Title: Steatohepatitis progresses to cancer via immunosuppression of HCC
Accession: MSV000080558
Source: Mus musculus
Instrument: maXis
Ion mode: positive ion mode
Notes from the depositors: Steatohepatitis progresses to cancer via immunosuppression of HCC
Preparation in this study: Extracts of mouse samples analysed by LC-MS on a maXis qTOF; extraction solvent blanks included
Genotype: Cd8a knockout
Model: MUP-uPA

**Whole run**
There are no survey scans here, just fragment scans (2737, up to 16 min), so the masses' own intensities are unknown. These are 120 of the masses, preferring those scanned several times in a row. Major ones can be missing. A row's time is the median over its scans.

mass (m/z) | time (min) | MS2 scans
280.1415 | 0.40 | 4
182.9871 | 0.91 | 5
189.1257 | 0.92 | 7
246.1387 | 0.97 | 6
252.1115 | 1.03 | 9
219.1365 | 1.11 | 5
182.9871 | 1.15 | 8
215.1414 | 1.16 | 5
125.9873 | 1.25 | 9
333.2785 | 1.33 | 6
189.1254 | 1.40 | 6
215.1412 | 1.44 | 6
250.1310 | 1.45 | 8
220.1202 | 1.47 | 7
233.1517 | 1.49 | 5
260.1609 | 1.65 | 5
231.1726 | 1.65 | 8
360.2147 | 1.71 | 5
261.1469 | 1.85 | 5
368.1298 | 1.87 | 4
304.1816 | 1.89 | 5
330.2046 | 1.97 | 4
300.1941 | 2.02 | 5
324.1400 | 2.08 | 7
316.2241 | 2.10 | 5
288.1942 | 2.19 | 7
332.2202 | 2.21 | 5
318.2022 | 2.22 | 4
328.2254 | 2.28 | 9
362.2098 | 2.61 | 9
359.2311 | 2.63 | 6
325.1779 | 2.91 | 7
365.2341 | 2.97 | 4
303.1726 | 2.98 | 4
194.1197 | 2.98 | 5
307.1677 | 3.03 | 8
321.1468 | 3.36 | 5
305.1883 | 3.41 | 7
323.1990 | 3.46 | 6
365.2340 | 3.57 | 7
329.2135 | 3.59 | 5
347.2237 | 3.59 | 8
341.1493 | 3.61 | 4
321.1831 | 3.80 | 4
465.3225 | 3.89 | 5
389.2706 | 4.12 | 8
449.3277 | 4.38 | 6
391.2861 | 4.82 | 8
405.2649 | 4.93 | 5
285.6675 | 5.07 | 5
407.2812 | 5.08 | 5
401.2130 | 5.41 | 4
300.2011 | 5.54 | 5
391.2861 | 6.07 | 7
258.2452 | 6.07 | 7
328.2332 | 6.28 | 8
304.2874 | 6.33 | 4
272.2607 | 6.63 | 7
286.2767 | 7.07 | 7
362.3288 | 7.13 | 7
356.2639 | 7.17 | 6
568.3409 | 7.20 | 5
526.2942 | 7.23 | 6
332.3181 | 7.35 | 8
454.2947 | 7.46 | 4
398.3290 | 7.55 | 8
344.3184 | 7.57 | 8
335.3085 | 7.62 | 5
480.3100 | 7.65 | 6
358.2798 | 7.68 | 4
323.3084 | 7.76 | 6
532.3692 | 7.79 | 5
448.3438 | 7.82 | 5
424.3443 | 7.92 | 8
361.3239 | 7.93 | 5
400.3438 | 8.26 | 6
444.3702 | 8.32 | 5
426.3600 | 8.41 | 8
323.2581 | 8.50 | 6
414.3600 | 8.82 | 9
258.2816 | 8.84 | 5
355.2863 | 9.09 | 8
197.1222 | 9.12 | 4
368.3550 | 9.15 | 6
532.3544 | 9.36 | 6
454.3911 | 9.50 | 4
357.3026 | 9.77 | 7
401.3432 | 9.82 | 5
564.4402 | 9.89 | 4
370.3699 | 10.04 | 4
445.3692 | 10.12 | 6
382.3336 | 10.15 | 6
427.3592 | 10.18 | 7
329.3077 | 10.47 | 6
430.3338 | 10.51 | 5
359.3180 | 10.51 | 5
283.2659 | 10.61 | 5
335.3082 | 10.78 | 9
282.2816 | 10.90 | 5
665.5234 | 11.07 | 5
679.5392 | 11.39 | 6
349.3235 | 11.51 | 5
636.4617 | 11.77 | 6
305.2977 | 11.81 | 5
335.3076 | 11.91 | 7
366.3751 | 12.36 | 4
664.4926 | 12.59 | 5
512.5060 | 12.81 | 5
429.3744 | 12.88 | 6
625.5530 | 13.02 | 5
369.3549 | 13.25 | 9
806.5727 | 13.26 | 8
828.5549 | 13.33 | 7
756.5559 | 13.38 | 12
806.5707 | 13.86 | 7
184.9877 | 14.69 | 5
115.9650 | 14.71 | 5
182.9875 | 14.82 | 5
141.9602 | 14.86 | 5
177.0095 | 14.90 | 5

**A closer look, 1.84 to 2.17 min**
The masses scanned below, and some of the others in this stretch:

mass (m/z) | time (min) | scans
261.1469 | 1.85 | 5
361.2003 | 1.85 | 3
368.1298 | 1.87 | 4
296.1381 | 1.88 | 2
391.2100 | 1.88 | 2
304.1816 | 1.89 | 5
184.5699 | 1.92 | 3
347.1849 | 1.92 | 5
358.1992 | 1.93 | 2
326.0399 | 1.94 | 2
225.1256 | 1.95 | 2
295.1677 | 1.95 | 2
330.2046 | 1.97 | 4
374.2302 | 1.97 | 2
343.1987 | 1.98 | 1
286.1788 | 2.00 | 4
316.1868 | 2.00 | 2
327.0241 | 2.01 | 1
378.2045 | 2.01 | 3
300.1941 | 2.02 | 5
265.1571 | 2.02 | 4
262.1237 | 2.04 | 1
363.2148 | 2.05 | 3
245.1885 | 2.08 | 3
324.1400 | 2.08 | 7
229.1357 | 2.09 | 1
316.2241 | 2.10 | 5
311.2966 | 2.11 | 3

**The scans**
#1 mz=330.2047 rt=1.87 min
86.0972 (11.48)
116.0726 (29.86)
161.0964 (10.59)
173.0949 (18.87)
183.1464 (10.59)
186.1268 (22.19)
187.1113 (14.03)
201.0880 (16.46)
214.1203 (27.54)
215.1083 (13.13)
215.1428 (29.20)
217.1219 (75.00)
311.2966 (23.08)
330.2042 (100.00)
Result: Ion C15H28N3O5+, likely [M+H]+ of C15H27N3O5; structure open. A better scan would help confirm this. (p = 0.76).
Chance of each structure for C15H27N3O5 [M+H]+: Thr-Pro-Ile, CCC(C)C(NC(=O)C1CCCN1C(=O)C(N)C(C)O)C(=O)O, p=0.17; Ile-Pro-Thr, CCC(C)C(N)C(=O)N1CCCC1C(=O)NC(C(=O)O)C(C)O, p=0.15; Leu-Pro-Thr, CC(C)CC(N)C(=O)N1CCCC1C(=O)NC(C(=O)O)C(C)O, p=0.09; Thr-Pro-Leu, CC(C)CC(NC(=O)C1CCCN1C(=O)C(N)C(C)O)C(=O)O, p=0.05; something else, p=0.54

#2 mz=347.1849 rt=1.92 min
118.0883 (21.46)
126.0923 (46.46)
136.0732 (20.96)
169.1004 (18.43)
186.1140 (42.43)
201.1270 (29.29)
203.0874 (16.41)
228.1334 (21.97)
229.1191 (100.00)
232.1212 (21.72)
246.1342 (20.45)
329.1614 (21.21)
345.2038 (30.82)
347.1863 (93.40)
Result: Neutral losses: C6H10O4 to 201.1270. By mass alone: 118.0883 C5H12NO2+.

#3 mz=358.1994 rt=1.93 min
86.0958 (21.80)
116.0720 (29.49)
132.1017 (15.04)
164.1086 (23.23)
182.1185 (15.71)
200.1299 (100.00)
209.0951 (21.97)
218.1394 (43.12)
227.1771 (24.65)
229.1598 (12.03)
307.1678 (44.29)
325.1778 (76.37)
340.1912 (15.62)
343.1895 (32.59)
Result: Neutral losses: H2O to 340.1912, C5H7NO3 to 229.1598. Tentative composition C16H28N3O6+. A better scan would help confirm this. (p = 0.76).
Chance of each structure for C16H27N3O6 [M+H]+: Pro-Glu-Ile, CCC(C)C(NC(=O)C(CCC(=O)O)NC(=O)C1CCCN1)C(=O)O, p=0.11; something else, p=0.89

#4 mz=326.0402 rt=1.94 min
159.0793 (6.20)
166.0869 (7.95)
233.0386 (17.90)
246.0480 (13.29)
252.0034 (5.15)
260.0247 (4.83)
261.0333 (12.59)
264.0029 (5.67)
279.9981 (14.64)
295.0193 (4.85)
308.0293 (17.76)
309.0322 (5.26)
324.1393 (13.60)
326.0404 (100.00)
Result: Neutral losses: H2O to 308.0293, C2H6O to 279.9981. Likely Urothion, CSc1c(C(O)CO)sc2nc3nc(N)[nH]c(=O)c3nc12 (C11H11N5O3S2, [M+H]+). (p = 0.75).
Chance of each structure for C11H11N5O3S2 [M+H]+: Urothion, CSc1c(C(O)CO)sc2nc3nc(N)[nH]c(=O)c3nc12, p=0.75; something else, p=0.25

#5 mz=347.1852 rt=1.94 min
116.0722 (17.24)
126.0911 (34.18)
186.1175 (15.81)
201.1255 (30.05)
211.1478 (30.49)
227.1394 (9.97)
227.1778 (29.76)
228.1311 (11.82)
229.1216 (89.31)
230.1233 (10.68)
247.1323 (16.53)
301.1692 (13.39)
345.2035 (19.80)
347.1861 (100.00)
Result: Neutral losses: C6H10O4 to 201.1255. By mass alone: 116.0722 C5H10NO2+.

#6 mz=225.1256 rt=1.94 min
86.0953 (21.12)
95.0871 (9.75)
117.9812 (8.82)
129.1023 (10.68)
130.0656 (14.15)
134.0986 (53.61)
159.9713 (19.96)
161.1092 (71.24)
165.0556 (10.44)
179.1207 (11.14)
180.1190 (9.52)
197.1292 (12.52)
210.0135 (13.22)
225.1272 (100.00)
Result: Neutral losses: CH2O2 to 179.1207, CH2O2 + H2O to 161.1092. Tentative composition C11H17N2O3+. A better scan would help confirm this. (p = 0.79)

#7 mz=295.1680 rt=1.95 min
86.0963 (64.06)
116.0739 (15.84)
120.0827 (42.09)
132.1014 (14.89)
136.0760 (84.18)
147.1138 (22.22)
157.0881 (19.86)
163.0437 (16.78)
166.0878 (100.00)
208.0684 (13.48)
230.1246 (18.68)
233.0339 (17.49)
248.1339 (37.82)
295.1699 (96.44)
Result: Ion C15H23N2O4+, likely [M+H]+ of C15H22N2O4; structure open. A better scan would help confirm this. (p = 0.88)

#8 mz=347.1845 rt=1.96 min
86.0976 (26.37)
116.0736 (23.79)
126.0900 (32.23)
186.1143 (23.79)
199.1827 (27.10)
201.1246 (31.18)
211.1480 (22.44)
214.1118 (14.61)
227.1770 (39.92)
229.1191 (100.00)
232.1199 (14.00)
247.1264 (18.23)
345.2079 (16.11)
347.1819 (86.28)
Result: Neutral losses: C6H10O4 to 201.1246. By mass alone: 86.0976 C5H12N+. Commonly read as 86.0976 (leucine or isoleucine immonium), though other structures fit.

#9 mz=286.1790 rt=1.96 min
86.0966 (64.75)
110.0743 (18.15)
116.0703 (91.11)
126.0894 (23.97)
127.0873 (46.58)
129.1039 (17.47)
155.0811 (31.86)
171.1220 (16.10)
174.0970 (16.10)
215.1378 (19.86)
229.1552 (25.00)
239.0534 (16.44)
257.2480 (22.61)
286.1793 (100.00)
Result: Tentative composition C13H24N3O4+.

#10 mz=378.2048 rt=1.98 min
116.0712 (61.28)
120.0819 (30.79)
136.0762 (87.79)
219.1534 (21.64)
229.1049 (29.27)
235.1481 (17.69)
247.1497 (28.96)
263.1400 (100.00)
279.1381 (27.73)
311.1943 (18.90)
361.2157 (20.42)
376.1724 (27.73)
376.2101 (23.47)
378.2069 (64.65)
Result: Tentative composition C19H28N3O5+. (p = 0.58).
Chance of each structure for C19H27N3O5 [M+H]+: Val-Tyr-Pro, CC(C)C(N)C(=O)NC(Cc1ccc(O)cc1)C(=O)N1CCCC1C(=O)O, p=0.31; Tyr-Val-Pro, CC(C)C(NC(=O)C(N)Cc1ccc(O)cc1)C(=O)N1CCCC1C(=O)O, p=0.09; something else, p=0.60

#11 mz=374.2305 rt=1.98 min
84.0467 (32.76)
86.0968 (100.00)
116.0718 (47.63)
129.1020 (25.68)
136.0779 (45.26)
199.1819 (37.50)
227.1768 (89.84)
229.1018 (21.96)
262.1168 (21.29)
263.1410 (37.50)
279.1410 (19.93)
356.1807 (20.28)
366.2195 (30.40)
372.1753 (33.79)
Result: By mass alone: 116.0718 C5H10NO2+, 86.0968 C5H12N+, 84.0467 C4H6NO+. Commonly read as 86.0968 (leucine or isoleucine immonium), 84.0467 (glutamate or glutamine fragment), though other structures fit.

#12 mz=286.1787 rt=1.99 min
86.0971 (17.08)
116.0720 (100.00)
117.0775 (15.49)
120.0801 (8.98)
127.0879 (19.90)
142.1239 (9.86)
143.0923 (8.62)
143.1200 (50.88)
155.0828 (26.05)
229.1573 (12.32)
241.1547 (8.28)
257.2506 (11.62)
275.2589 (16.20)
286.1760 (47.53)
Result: Ion C13H24N3O4+, likely [M+H]+ of C13H23N3O4; structure open. (p = 0.72). Likely class: Carboxylic acids and derivatives.
Chance of each structure for C13H23N3O4 [M+H]+: CC(C)CC(N)C(=O)NCC(=O)N1CCCC1C(=O)O, p=0.15; Ile-Gly-Pro, CCC(C)C(N)C(=O)NCC(=O)N1CCCC1C(=O)O, p=0.14; Gly-Leu-Pro, CC(C)CC(NC(=O)CN)C(=O)N1CCCC1C(=O)O, p=0.08; Gly-Ile-Pro, CCC(C)C(NC(=O)CN)C(=O)N1CCCC1C(=O)O, p=0.06; Ala-Val-Pro, CC(N)C(=O)NC(C(=O)N1CCCC1C(=O)O)C(C)C, p=0.06; something else, p=0.51

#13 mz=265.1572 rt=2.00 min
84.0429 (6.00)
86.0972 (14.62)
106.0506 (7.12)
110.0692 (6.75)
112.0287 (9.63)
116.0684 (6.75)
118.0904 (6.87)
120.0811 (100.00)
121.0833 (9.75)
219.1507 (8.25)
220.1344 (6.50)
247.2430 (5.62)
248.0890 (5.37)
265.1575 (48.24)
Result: Ion C14H21N2O3+, likely [M+H]+ of C14H20N2O3; structure open. (p = 0.88). Likely class: Carboxylic acids and derivatives.
Chance of each structure for C14H20N2O3 [M+H]+: Phenylalanylvaline, CC(C)C(NC(=O)C(N)Cc1ccccc1)C(=O)O, p=0.14; something else, p=0.86

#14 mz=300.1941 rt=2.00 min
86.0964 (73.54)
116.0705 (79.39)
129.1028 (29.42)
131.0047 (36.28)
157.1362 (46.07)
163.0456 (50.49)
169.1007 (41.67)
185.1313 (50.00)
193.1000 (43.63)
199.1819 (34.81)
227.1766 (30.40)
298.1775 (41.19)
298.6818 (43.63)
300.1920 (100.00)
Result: Ion C14H26N3O4+, likely [M+H]+ of C14H25N3O4; structure open. A better scan would help confirm this. (p = 0.81).
Chance of each structure for C14H25N3O4 [M+H]+: Leu-Ala-Pro, CC(C)CC(N)C(=O)NC(C)C(=O)N1CCCC1C(=O)O, p=0.13; Ile-Ala-Pro, CCC(C)C(N)C(=O)NC(C)C(=O)N1CCCC1C(=O)O, p=0.13; Ala-Leu-Pro, CC(C)CC(NC(=O)C(C)N)C(=O)N1CCCC1C(=O)O, p=0.09; Ala-Ile-Pro, CCC(C)C(NC(=O)C(C)N)C(=O)N1CCCC1C(=O)O, p=0.08; something else, p=0.57

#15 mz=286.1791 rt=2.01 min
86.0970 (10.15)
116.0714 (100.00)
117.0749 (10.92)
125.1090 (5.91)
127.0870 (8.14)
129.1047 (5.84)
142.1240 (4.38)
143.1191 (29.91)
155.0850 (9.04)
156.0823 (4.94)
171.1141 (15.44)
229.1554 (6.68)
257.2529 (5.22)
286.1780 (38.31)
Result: Ion C13H24N3O4+, likely [M+H]+ of C13H23N3O4; structure open. (p = 0.81). Likely class: Carboxylic acids and derivatives.
Chance of each structure for C13H23N3O4 [M+H]+: Ile-Gly-Pro, CCC(C)C(N)C(=O)NCC(=O)N1CCCC1C(=O)O, p=0.14; Gly-Leu-Pro, CC(C)CC(NC(=O)CN)C(=O)N1CCCC1C(=O)O, p=0.13; CC(C)CC(N)C(=O)NCC(=O)N1CCCC1C(=O)O, p=0.12; Gly-Ile-Pro, CCC(C)C(NC(=O)CN)C(=O)N1CCCC1C(=O)O, p=0.09; Ala-Val-Pro, CC(N)C(=O)NC(C(=O)N1CCCC1C(=O)O)C(C)C, p=0.09; something else, p=0.43

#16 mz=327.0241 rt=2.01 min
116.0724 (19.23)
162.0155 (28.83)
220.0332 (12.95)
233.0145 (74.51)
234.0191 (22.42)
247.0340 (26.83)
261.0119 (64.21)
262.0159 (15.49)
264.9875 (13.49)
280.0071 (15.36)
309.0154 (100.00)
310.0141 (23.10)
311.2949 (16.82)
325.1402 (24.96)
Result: Neutral losses: H2O to 309.0154. [M+H]+ of C11H10N4O4S2; best candidate, uncertain: Hirudonucleodisulfide b, CSc1c(C(O)CO)sc2nc3[nH]c(=O)[nH]c(=O)c3nc12. (p = 0.68).
Chance of each structure for C11H10N4O4S2 [M+H]+: Hirudonucleodisulfide b, CSc1c(C(O)CO)sc2nc3[nH]c(=O)[nH]c(=O)c3nc12, p=0.68; something else, p=0.32

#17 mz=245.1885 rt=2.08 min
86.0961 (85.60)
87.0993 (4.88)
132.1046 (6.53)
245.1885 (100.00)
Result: Ion C12H25N2O3+, likely [M+H]+ of C12H24N2O3; structure open. (p = 0.98). Likely class: Carboxylic acids and derivatives.
Chance of each structure for C12H24N2O3 [M+H]+: Isoleucylisoleucine, CCC(C)C(N)C(=O)NC(C(=O)O)C(C)CC, p=0.06; Leucylleucine, CC(C)CC(N)C(=O)NC(CC(C)C)C(=O)O, p=0.05; H-Leu-Ile-OH, CCC(C)C(NC(=O)C(N)CC(C)C)C(=O)O, p=0.05; H-Ile-Leu-OH, CCC(C)C(N)C(=O)NC(CC(C)C)C(=O)O, p=0.04; something else, p=0.80

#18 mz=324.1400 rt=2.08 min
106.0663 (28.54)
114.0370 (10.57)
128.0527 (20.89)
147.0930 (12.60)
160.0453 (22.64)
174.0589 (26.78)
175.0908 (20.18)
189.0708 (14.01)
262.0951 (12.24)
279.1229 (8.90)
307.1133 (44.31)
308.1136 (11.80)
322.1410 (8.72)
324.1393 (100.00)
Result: Neutral losses: NH3 to 307.1133. [M+H]+ of C15H21N3O3S; best candidate, uncertain: CC1(C)SC(CNC(=O)C(N)c2ccccc2)NC1C(=O)O. (p = 0.65).
Chance of each structure for C15H21N3O3S [M+H]+: CC1(C)SC(CNC(=O)C(N)c2ccccc2)NC1C(=O)O, p=0.65; something else, p=0.35

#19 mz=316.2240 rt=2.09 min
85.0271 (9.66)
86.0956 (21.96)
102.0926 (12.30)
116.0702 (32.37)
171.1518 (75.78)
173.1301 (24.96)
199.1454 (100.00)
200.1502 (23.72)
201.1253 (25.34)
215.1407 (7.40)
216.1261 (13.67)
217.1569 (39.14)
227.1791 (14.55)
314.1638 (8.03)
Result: By mass alone: 116.0702 C5H10NO2+, 86.0956 C5H12N+. Commonly read as 86.0956 (leucine or isoleucine immonium), though other structures fit. Formula candidates: C15H30N3O4+, score 0.30.

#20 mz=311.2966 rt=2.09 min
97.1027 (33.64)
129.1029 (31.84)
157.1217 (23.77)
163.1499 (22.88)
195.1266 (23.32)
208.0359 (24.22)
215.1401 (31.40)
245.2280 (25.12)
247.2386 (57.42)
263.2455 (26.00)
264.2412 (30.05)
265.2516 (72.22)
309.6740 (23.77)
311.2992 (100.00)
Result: By mass alone: 97.1027 C7H13+.

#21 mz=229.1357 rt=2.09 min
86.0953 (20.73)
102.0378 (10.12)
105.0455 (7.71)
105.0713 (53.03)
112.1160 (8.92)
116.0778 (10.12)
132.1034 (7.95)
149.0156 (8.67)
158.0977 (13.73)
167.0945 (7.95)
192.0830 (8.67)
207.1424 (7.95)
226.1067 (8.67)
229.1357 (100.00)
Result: By mass alone: 86.0953 C5H12N+. Commonly read as 86.0953 (leucine or isoleucine immonium), though other structures fit. Formula candidates: C14H17N2O+, score 0.15.

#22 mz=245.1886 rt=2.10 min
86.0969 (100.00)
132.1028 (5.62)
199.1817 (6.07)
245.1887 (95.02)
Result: Ion C12H25N2O3+, likely [M+H]+ of C12H24N2O3; structure open. (p = 0.98). Likely class: Carboxylic acids and derivatives.
Chance of each structure for C12H24N2O3 [M+H]+: Isoleucylisoleucine, CCC(C)C(N)C(=O)NC(C(=O)O)C(C)CC, p=0.06; Leucylleucine, CC(C)CC(N)C(=O)NC(CC(C)C)C(=O)O, p=0.05; H-Leu-Ile-OH, CCC(C)C(NC(=O)C(N)CC(C)C)C(=O)O, p=0.05; H-Ile-Leu-OH, CCC(C)C(N)C(=O)NC(CC(C)C)C(=O)O, p=0.04; something else, p=0.80

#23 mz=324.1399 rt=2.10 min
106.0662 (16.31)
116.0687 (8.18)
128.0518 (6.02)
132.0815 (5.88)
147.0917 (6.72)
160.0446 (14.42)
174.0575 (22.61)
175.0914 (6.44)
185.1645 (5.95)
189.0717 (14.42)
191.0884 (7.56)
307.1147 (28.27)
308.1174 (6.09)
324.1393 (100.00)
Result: Neutral losses: NH3 to 307.1147. Ion C15H22N3O3S+, likely [M+H]+ of C15H21N3O3S; structure open. (p = 0.75).
Chance of each structure for C15H21N3O3S [M+H]+: CC1(C)SC(CNC(=O)C(N)c2ccccc2)NC1C(=O)O, p=0.38; CC1(C)CNC(C(NC(=O)C(N)c2ccccc2)C(=O)O)S1 (in silico), p=0.04; CC1C(=O)Nc2ccccc2CN1S(=O)(=O)N1CCCCC1, p=0.03; something else, p=0.55

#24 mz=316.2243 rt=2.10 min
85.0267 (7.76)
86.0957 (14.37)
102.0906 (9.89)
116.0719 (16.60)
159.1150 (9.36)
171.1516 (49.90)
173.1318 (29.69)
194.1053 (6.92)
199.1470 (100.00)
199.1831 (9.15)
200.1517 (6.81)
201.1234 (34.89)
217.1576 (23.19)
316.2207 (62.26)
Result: By mass alone: 116.0719 C5H10NO2+, 86.0957 C5H12N+. Formula candidates: C15H30N3O4+, score 0.21.

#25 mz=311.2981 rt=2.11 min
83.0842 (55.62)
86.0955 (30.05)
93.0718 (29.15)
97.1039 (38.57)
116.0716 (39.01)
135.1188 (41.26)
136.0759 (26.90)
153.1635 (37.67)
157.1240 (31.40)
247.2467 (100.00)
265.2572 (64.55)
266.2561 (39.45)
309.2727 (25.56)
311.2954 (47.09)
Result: Neutral losses: C2H6O to 265.2572. By mass alone: 93.0718 C7H9+, 86.0955 C5H12N+. Commonly read as 86.0955 (leucine or isoleucine immonium), though other structures fit.

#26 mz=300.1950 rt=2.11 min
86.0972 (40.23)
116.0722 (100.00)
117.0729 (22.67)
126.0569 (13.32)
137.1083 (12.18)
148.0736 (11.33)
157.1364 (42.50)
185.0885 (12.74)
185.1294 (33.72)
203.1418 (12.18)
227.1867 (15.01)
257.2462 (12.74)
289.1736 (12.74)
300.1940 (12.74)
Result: Ion C14H26N3O4+, likely [M+H]+ of C14H25N3O4; structure open. A better scan would help confirm this. (p = 0.87).
Chance of each structure for C14H25N3O4 [M+H]+: Leu-Ala-Pro, CC(C)CC(N)C(=O)NC(C)C(=O)N1CCCC1C(=O)O, p=0.15; Ala-Leu-Pro, CC(C)CC(NC(=O)C(C)N)C(=O)N1CCCC1C(=O)O, p=0.12; Ile-Ala-Pro, CCC(C)C(N)C(=O)NC(C)C(=O)N1CCCC1C(=O)O, p=0.11; Ala-Ile-Pro, CCC(C)C(NC(=O)C(C)N)C(=O)N1CCCC1C(=O)O, p=0.08; something else, p=0.54

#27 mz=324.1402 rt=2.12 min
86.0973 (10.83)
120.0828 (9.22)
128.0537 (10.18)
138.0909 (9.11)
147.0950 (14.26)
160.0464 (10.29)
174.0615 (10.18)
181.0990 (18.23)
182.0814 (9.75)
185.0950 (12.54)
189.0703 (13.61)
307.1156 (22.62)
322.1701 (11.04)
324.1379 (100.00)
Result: Neutral losses: NH3 to 307.1156. Tentative composition C15H22N3O3S+. A better scan would help confirm this. (p = 0.73).
Chance of each structure for C15H21N3O3S [M+H]+: CC1(C)SC(CNC(=O)C(N)c2ccccc2)NC1C(=O)O, p=0.27; something else, p=0.73

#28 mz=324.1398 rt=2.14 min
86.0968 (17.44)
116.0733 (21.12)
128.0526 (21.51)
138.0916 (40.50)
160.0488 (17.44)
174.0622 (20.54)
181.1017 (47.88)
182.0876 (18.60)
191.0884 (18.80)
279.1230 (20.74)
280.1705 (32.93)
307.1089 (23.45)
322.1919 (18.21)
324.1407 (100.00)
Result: Ion C15H22N3O3S+, likely [M+H]+ of C15H21N3O3S; structure open. (p = 0.75).
Chance of each structure for C15H21N3O3S [M+H]+: CC1(C)SC(CNC(=O)C(N)c2ccccc2)NC1C(=O)O, p=0.43; something else, p=0.57

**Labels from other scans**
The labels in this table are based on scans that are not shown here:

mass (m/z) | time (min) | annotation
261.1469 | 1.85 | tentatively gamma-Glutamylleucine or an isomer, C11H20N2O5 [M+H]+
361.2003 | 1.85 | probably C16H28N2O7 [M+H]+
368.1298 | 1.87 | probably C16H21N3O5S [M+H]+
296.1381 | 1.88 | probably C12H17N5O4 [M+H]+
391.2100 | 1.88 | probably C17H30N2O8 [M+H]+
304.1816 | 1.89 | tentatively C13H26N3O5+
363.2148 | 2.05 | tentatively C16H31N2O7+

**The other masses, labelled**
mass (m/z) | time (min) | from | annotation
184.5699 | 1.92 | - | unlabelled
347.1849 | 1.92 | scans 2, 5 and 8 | unlabelled
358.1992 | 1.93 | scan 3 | tentatively C16H28N3O6+
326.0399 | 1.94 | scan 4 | likely Urothion, C11H11N5O3S2 [M+H]+
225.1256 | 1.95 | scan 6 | tentatively C11H17N2O3+
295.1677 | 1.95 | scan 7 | probably C15H22N2O4 [M+H]+
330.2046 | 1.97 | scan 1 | probably C15H27N3O5 [M+H]+
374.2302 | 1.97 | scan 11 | unlabelled
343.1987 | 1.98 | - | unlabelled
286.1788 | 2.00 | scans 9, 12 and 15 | probably C13H23N3O4 [M+H]+
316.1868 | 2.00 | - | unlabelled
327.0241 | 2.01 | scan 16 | tentatively Hirudonucleodisulfide b, C11H10N4O4S2 [M+H]+
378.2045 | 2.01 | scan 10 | tentatively C19H28N3O5+
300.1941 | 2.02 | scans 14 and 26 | probably C14H25N3O4 [M+H]+
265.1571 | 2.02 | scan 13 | probably C14H20N2O3 [M+H]+
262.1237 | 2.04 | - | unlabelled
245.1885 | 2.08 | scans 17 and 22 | probably C12H24N2O3 [M+H]+
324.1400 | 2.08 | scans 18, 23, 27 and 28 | tentatively CC1(C)SC(CNC(=O)C(N)c2ccccc2)NC1C(=O)O, C15H21N3O3S [M+H]+
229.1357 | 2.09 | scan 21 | unlabelled
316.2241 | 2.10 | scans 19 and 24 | unlabelled
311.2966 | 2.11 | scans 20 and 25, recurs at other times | unlabelled (perhaps background, or a peak's tail)